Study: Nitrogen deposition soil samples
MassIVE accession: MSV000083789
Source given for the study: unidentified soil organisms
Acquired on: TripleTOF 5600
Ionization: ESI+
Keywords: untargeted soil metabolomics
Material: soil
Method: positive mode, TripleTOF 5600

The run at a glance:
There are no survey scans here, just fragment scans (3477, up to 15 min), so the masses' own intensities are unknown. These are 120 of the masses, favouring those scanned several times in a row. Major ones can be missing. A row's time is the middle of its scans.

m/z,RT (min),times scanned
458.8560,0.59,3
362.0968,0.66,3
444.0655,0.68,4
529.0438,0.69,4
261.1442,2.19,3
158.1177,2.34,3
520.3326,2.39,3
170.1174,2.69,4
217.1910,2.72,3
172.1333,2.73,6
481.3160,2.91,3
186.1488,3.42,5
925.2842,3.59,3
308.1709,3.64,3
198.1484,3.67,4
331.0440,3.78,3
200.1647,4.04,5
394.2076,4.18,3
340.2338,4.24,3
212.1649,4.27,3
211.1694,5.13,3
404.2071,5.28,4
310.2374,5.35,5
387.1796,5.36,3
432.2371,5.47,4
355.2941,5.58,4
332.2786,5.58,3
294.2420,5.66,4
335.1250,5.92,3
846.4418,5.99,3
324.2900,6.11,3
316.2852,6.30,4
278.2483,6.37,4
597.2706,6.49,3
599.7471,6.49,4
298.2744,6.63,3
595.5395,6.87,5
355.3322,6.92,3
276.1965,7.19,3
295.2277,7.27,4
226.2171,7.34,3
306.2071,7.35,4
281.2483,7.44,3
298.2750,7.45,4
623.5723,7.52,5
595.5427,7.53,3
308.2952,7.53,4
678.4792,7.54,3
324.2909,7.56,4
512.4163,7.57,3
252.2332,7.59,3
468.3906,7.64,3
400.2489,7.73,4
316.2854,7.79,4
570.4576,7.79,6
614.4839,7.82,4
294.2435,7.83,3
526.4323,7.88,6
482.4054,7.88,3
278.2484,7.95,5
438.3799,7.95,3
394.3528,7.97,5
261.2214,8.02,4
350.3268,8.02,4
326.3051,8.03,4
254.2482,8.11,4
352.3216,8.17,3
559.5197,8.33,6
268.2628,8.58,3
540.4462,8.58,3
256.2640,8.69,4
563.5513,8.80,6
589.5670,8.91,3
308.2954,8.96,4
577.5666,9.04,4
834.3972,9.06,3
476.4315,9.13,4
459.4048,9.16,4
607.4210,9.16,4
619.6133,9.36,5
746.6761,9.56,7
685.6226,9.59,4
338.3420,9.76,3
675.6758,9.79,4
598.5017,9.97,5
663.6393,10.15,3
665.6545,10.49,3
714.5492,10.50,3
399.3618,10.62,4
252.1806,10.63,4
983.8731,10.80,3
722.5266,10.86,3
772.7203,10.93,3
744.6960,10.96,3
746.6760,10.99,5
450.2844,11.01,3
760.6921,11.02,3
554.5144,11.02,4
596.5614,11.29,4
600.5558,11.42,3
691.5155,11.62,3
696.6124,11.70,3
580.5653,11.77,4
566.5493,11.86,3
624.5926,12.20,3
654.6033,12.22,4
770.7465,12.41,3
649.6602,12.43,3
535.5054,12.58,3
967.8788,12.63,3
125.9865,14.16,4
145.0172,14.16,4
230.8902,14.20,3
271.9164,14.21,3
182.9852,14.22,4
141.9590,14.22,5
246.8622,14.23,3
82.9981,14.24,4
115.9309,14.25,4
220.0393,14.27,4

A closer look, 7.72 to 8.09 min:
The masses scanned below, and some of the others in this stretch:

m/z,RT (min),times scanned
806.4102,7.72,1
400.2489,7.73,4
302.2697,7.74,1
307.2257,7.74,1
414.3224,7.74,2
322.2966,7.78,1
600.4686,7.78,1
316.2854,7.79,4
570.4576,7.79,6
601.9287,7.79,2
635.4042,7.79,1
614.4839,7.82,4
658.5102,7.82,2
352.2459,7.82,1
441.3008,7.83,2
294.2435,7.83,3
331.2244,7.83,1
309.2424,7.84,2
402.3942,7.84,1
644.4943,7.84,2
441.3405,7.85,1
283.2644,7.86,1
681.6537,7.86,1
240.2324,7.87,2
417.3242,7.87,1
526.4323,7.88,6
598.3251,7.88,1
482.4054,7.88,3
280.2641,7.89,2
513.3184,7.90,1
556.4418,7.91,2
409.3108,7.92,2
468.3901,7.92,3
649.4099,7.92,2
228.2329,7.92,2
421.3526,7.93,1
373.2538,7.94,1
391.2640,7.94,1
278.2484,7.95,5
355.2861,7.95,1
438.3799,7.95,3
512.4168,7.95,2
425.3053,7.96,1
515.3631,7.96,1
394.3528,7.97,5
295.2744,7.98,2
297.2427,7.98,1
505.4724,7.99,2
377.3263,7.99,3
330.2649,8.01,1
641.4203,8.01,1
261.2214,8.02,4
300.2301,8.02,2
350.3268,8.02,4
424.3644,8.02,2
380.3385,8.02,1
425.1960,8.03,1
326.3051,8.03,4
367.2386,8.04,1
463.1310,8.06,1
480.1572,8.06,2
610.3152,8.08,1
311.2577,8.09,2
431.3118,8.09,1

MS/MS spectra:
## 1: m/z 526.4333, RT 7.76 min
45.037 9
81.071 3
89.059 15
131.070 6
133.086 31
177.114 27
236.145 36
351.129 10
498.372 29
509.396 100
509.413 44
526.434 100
Best ion formula, uncertain: C27H60NO8+. A better scan would help confirm this.

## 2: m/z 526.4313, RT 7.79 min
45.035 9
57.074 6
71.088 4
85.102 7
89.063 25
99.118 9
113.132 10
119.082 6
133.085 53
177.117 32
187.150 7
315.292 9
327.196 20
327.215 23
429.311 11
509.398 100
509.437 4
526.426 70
Low-mass fragments fit 113.132 C8H17+, 99.118 C7H15+, 85.102 C6H13+.

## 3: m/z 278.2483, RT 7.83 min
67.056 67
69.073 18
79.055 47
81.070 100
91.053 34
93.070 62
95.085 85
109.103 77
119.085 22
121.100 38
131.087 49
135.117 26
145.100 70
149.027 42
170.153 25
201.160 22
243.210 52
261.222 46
Mass differences fit NH3 to 261.222, H2O + NH3 to 243.210. Tentative formulas, best first: C18H32NO+ 0.87. Top candidate: [M+H]+ of C18H31NO. Under C18H32NO+: peaks explained: 145.100 C11H13+, 109.103 C8H13+, 95.085 C7H11+, 81.070 C6H9+.

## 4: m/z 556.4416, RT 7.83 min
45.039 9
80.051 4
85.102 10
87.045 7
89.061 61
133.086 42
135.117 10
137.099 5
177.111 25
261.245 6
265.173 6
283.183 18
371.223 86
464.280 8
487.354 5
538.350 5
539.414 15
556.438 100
Mass differences fit NH3 to 539.414. Composition C28H62NO9+; not identified further. Estimated probability 0.99. Class: Organooxygen compounds.

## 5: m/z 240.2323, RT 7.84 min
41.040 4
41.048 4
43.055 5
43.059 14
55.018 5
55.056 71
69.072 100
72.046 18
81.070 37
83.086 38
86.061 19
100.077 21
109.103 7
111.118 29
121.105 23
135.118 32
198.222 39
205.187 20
Mass differences fit C2H2O to 198.222. Low-mass fragments fit 111.118 C8H15+, 100.077 C5H10NO+, 86.061 C4H8NO+, 83.086 C6H11+, 81.070 C6H9+.

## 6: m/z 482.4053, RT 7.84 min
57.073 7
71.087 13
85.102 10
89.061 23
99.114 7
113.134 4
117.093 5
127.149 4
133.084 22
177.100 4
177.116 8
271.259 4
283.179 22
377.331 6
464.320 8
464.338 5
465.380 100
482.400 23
Mass differences fit NH3 to 465.380. Likely formula C25H52O7 ([M+NH4]+, ion C25H56NO7+). Estimated probability 0.85. Class: Organooxygen compounds.
Structure candidates for C25H52O7 [M+NH4]+, most likely first: 33% CCCCCCCCCCCCCOCCOCCOCCOCCOCCOCCO | 15% CC(C)CCCCCCCCCCOCCOCCOCCOCCOCCOCCO | 52% something else

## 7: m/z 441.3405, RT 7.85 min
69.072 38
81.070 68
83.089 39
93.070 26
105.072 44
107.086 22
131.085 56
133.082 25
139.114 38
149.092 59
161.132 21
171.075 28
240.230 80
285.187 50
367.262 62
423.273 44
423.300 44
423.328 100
Mass differences fit H2O to 423.328. Low-mass fragments fit 81.070 C6H9+.

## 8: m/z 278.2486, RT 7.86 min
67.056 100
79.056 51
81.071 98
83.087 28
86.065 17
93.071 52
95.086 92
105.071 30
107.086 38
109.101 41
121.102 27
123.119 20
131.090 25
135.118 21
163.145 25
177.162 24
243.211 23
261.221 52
Composition C18H32NO+; not identified further. Estimated probability 0.98.

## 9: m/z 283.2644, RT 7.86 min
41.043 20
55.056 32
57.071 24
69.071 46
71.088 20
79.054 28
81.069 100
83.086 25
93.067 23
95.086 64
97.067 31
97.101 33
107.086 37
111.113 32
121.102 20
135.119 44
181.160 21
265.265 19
Fragments: 95.086 C7H11+, 81.069 C6H9+. Likely formula C18H34O2 ([M+H]+, ion C18H35O2+). Estimated probability 0.77. Class: Fatty Acyls.

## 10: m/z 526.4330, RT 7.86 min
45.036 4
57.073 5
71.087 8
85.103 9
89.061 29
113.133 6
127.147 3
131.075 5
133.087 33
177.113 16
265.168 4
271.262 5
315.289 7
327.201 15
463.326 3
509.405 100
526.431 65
Mass differences fit NH3 to 509.405. Assigned product ions: 509.405 C27H57O8+, 327.201 C14H31O8+, 85.103 C6H13+. Likely formula C27H56O8 ([M+NH4]+, ion C27H60NO8+). Estimated probability 0.88. Class: Organooxygen compounds.
Structure candidates for C27H56O8 [M+NH4]+, most likely first: 22% CCCCCCCCCCCCCOCCOCCOCCOCCOCCOCCOCCO | 16% CC(C)CCCCCCCCCCOCCOCCOCCOCCOCCOCCOCCO | 62% something else

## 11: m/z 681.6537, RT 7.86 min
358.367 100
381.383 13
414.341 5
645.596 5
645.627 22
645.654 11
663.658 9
Best ion formula, uncertain: C42H85N2O4+. Estimated probability 0.58.
Structure candidates for C42H84N2O4 [M+H]+, most likely first: 43% CCCCCCC(O)CCCCCCCCCCC(=O)NCCCCCCNC(=O)CCCCCCCCCCC(O)CCCCCC | 57% something else

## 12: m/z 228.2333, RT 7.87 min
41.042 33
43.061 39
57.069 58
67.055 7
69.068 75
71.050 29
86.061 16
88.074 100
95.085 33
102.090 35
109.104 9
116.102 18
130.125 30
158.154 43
Low-mass fragments fit 86.061 C4H8NO+, 57.069 C4H9+.

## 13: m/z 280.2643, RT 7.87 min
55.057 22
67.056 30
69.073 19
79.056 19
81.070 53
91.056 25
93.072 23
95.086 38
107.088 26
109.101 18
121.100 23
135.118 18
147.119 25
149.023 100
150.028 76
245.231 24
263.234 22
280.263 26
Best ion formula, uncertain: C18H34NO+. A better scan would help confirm this. Much of the strong signal is not assigned to this ion.

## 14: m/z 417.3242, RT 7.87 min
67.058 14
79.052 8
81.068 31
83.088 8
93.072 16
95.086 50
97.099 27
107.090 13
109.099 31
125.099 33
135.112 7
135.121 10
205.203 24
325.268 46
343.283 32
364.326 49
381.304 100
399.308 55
Mass differences fit 2 H2O to 381.304. Low-mass fragments fit 95.086 C7H11+.

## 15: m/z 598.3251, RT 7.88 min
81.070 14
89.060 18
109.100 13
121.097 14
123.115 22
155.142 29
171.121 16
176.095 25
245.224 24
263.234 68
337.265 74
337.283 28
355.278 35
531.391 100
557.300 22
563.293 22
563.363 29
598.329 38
Mass differences fit H2O + NH3 to 563.293. Low-mass fragments fit 89.060 C4H9O2+, 81.070 C6H9+. Possible markers: 89.060 (polyethylene glycol unit).

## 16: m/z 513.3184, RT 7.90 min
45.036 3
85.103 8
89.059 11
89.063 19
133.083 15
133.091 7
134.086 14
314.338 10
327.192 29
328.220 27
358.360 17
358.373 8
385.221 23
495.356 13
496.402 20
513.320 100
Low-mass fragments fit 89.059 C4H9O2+, 85.103 C6H13+. Possible markers: 89.059 (polyethylene glycol unit).

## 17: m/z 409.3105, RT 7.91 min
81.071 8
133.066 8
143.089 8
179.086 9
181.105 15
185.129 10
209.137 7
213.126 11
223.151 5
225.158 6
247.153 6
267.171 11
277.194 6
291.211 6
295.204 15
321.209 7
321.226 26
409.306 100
Composition C28H41O2+; not identified further. A better scan would help confirm this.

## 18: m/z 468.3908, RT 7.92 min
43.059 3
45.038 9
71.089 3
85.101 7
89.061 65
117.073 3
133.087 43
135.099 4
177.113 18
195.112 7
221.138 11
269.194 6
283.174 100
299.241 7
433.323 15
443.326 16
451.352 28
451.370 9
Likely formula C24H50O7 ([M+NH4]+, ion C24H54NO7+). Estimated probability 0.92. Class: Organooxygen compounds.
Structure candidates for C24H50O7 [M+NH4]+, most likely first: 35% Hexaethylene glycol monododecyl ether, CCCCCCCCCCCCOCCOCCOCCOCCOCCOCCO | 8% CCCCCCCCCCC(C)OCCOCCOCCOCCOCCOCCO (in silico) | 57% something else

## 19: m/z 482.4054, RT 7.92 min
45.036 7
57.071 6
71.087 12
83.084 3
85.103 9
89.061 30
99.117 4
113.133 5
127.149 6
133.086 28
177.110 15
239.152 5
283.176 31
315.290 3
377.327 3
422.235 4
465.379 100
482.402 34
Mass differences fit NH3 to 465.379. Peaks explained: 465.379 C25H53O7+, 283.176 C12H27O7+, 127.149 C9H19+, 57.071 C4H9+. Likely formula C25H52O7 ([M+NH4]+, ion C25H56NO7+). Estimated probability 0.87. Class: Organooxygen compounds.
Structure candidates for C25H52O7 [M+NH4]+, most likely first: 33% CCCCCCCCCCCCCOCCOCCOCCOCCOCCOCCO | 15% CC(C)CCCCCCCCCCOCCOCCOCCOCCOCCOCCO | 52% something else

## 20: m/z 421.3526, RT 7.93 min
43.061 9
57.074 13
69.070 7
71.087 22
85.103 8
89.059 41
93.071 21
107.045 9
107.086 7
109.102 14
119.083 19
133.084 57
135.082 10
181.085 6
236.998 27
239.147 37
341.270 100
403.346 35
Fragments: 341.270 C20H37O4+, 239.147 C10H23O6+, 93.071 C7H9+, 71.087 C5H11+. Likely formula C23H48O6 ([M+H]+, ion C23H49O6+). Estimated probability 0.74.
Structure candidates for C23H48O6 [M+H]+, most likely first: 34% 2-[2-[2-[2-(2-tridecoxyethoxy)ethoxy]ethoxy]ethoxy]ethanol, CCCCCCCCCCCCCOCCOCCOCCOCCOCCO | 6% CCCCCCCOCCOCCOCCOCCOCCOCCCCCC | 6% CCCCCCCCOCCOCCOCCOCCOCCOCCCCC | 3% CCCCCCCCC(CCCC)OCCOCCOCCOCCOCCO | 51% something else

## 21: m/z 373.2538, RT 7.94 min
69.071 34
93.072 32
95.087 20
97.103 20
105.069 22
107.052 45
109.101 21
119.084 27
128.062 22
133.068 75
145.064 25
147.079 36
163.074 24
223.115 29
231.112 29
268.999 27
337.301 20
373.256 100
Low-mass fragments fit 69.071 C5H9+.

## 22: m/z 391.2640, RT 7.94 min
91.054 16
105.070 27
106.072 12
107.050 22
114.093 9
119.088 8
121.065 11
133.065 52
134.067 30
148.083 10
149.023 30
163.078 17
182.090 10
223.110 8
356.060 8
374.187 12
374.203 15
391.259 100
Low-mass fragments fit 91.054 C7H7+. Possible markers: 91.054 (benzyl or tropylium).

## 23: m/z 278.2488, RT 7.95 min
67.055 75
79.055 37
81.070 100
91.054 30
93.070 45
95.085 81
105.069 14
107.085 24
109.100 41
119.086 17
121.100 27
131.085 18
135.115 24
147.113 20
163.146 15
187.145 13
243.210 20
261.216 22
Composition C18H32NO+; not identified further. Estimated probability 0.98. Class: Fatty Acyls.

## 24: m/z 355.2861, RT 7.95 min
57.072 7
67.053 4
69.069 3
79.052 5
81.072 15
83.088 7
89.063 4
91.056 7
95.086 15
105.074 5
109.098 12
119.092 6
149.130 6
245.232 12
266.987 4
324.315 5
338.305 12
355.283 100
Fragment formulas: 95.086 C7H11+, 91.056 C7H7+, 69.069 C5H9+, 67.053 C5H7+. Likely formula C21H38O4 ([M+H]+, ion C21H39O4+).

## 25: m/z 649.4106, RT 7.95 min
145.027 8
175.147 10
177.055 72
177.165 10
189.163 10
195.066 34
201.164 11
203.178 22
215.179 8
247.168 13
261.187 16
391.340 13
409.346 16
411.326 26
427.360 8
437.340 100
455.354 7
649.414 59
[M+H]+ of C40H56O7; a weak lead is Eucalyptolic acid, COc1cc(C=CC(=O)OC2C(O)CC3(C)C(CCC4(C)C3CC=C3C5CC(C)(C)CCC5(C(=O)O)CCC34C)C2(C)C)ccc1O or something close to it. Estimated probability 0.52. Class: Prenol lipids.

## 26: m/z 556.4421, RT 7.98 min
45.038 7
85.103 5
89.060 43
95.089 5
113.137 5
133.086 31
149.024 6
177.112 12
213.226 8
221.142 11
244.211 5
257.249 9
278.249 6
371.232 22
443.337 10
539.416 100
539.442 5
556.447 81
Mass differences fit NH3 to 539.416. [M+NH4]+ of C28H58O9; a weak lead is Octaethylene glycol monododecyl ether, CCCCCCCCCCCCOCCOCCOCCOCCOCCOCCOCCOCCO or something close to it. Estimated probability 0.58. Class: Organooxygen compounds.

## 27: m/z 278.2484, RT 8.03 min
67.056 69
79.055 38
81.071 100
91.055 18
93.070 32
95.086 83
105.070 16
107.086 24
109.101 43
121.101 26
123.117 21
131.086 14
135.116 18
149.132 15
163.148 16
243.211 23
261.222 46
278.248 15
Composition C18H32NO+; not identified further. Estimated probability 0.98. Class: Fatty Acyls.

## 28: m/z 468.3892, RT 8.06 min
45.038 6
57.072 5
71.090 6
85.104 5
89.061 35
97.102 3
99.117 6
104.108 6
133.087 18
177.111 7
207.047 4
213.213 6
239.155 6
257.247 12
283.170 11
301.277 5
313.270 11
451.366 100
Mass differences fit NH3 to 451.366. [M+NH4]+ of C24H50O7; a weak lead is Hexaethylene glycol monododecyl ether, CCCCCCCCCCCCOCCOCCOCCOCCOCCOCCO or something close to it. Estimated probability 0.61. Class: Organooxygen compounds.

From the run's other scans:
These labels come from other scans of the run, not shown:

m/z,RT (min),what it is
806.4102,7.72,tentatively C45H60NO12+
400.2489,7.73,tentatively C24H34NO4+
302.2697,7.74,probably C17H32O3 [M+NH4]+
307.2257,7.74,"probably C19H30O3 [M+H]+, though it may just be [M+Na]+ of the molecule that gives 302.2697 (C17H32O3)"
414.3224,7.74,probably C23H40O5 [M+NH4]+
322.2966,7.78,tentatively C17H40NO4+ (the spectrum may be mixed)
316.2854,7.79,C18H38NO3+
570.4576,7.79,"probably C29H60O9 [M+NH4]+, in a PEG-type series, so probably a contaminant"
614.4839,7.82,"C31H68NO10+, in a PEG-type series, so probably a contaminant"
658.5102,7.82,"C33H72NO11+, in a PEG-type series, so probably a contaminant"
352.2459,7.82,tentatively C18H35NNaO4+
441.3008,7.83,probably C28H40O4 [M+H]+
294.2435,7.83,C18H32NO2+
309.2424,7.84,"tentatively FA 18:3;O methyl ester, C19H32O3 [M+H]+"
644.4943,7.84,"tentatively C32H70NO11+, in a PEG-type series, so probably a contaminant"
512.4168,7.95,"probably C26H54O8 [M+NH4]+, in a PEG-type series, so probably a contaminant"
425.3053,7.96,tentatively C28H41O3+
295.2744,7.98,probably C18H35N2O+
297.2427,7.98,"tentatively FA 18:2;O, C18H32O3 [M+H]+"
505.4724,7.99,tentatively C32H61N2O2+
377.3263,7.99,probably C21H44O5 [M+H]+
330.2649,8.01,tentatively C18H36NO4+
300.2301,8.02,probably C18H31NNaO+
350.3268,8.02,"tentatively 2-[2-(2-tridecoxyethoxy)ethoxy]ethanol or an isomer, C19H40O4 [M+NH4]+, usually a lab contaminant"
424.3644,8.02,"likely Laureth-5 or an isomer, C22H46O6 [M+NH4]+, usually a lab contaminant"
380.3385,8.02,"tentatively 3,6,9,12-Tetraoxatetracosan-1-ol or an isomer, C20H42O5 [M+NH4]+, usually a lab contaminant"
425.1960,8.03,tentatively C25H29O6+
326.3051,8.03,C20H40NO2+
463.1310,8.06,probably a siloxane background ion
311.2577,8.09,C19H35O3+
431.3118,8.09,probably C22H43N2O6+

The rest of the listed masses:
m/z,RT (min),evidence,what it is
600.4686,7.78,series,"probably an ethoxylated polymer, one of a series with steps of C2H4O"
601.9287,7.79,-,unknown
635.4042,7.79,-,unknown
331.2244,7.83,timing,probably [M+Na]+ of the molecule that gives 309.2424 (tentatively FA 18:3;O methyl ester)
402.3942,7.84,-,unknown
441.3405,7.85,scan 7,unknown
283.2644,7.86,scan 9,probably C18H34O2 [M+H]+
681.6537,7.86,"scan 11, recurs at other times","tentatively C42H85N2O4+ (perhaps background, or a peak's tail)"
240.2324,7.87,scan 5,unknown
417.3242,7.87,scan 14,unknown
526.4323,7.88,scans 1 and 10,"probably C27H56O8 [M+NH4]+, in a PEG-type series, so probably a contaminant"
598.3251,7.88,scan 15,unknown
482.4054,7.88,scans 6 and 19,"probably C25H52O7 [M+NH4]+, in a PEG-type series, so probably a contaminant"
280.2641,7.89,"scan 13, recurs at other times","tentatively C18H34NO+ (the spectrum may be mixed) (perhaps background, or a peak's tail)"
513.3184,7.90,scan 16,unknown
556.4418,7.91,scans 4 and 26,"tentatively Octaethylene glycol monododecyl ether or an isomer, C28H58O9 [M+NH4]+, usually a lab contaminant"
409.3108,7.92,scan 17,probably C28H41O2+
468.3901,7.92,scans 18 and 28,"tentatively Hexaethylene glycol monododecyl ether or an isomer, C24H50O7 [M+NH4]+, usually a lab contaminant"
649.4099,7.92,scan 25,"tentatively Eucalyptolic acid or an isomer, C40H56O7 [M+H]+"
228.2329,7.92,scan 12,unknown
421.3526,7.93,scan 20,probably C23H48O6 [M+H]+
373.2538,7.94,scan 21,unknown
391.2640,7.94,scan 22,unknown
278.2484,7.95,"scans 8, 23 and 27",C18H32NO+
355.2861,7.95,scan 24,probably C21H38O4 [M+H]+
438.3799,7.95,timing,probably [M+NH4]+ of the molecule that gives 421.3526 (C23H48O6)
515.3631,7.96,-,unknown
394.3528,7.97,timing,probably [M+NH4]+ of the molecule that gives 377.3263 (C21H44O5)
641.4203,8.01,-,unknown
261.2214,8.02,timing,probably [M+H-2H2O]+ of the molecule that gives 297.2427 (tentatively FA 18:2;O)
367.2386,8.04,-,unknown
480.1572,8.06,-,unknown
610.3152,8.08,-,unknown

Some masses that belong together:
- At 7.84 min, 2 masses probably come from one molecule, tentatively FA 18:3;O methyl ester (C19H32O3): 309.2424 [M+H]+ and 331.2244 [M+Na]+.
- At 7.93 min, 2 masses probably come from one molecule, C23H48O6: 421.3526 [M+H]+ and 438.3799 [M+NH4]+.
- At 7.98 min, 2 masses probably come from one molecule, tentatively FA 18:2;O (C18H32O3): 297.2427 [M+H]+ and 261.2214 [M+H-2H2O]+.
- At 7.99 min, 2 masses probably come from one molecule, C21H44O5: 377.3263 [M+H]+ and 394.3528 [M+NH4]+.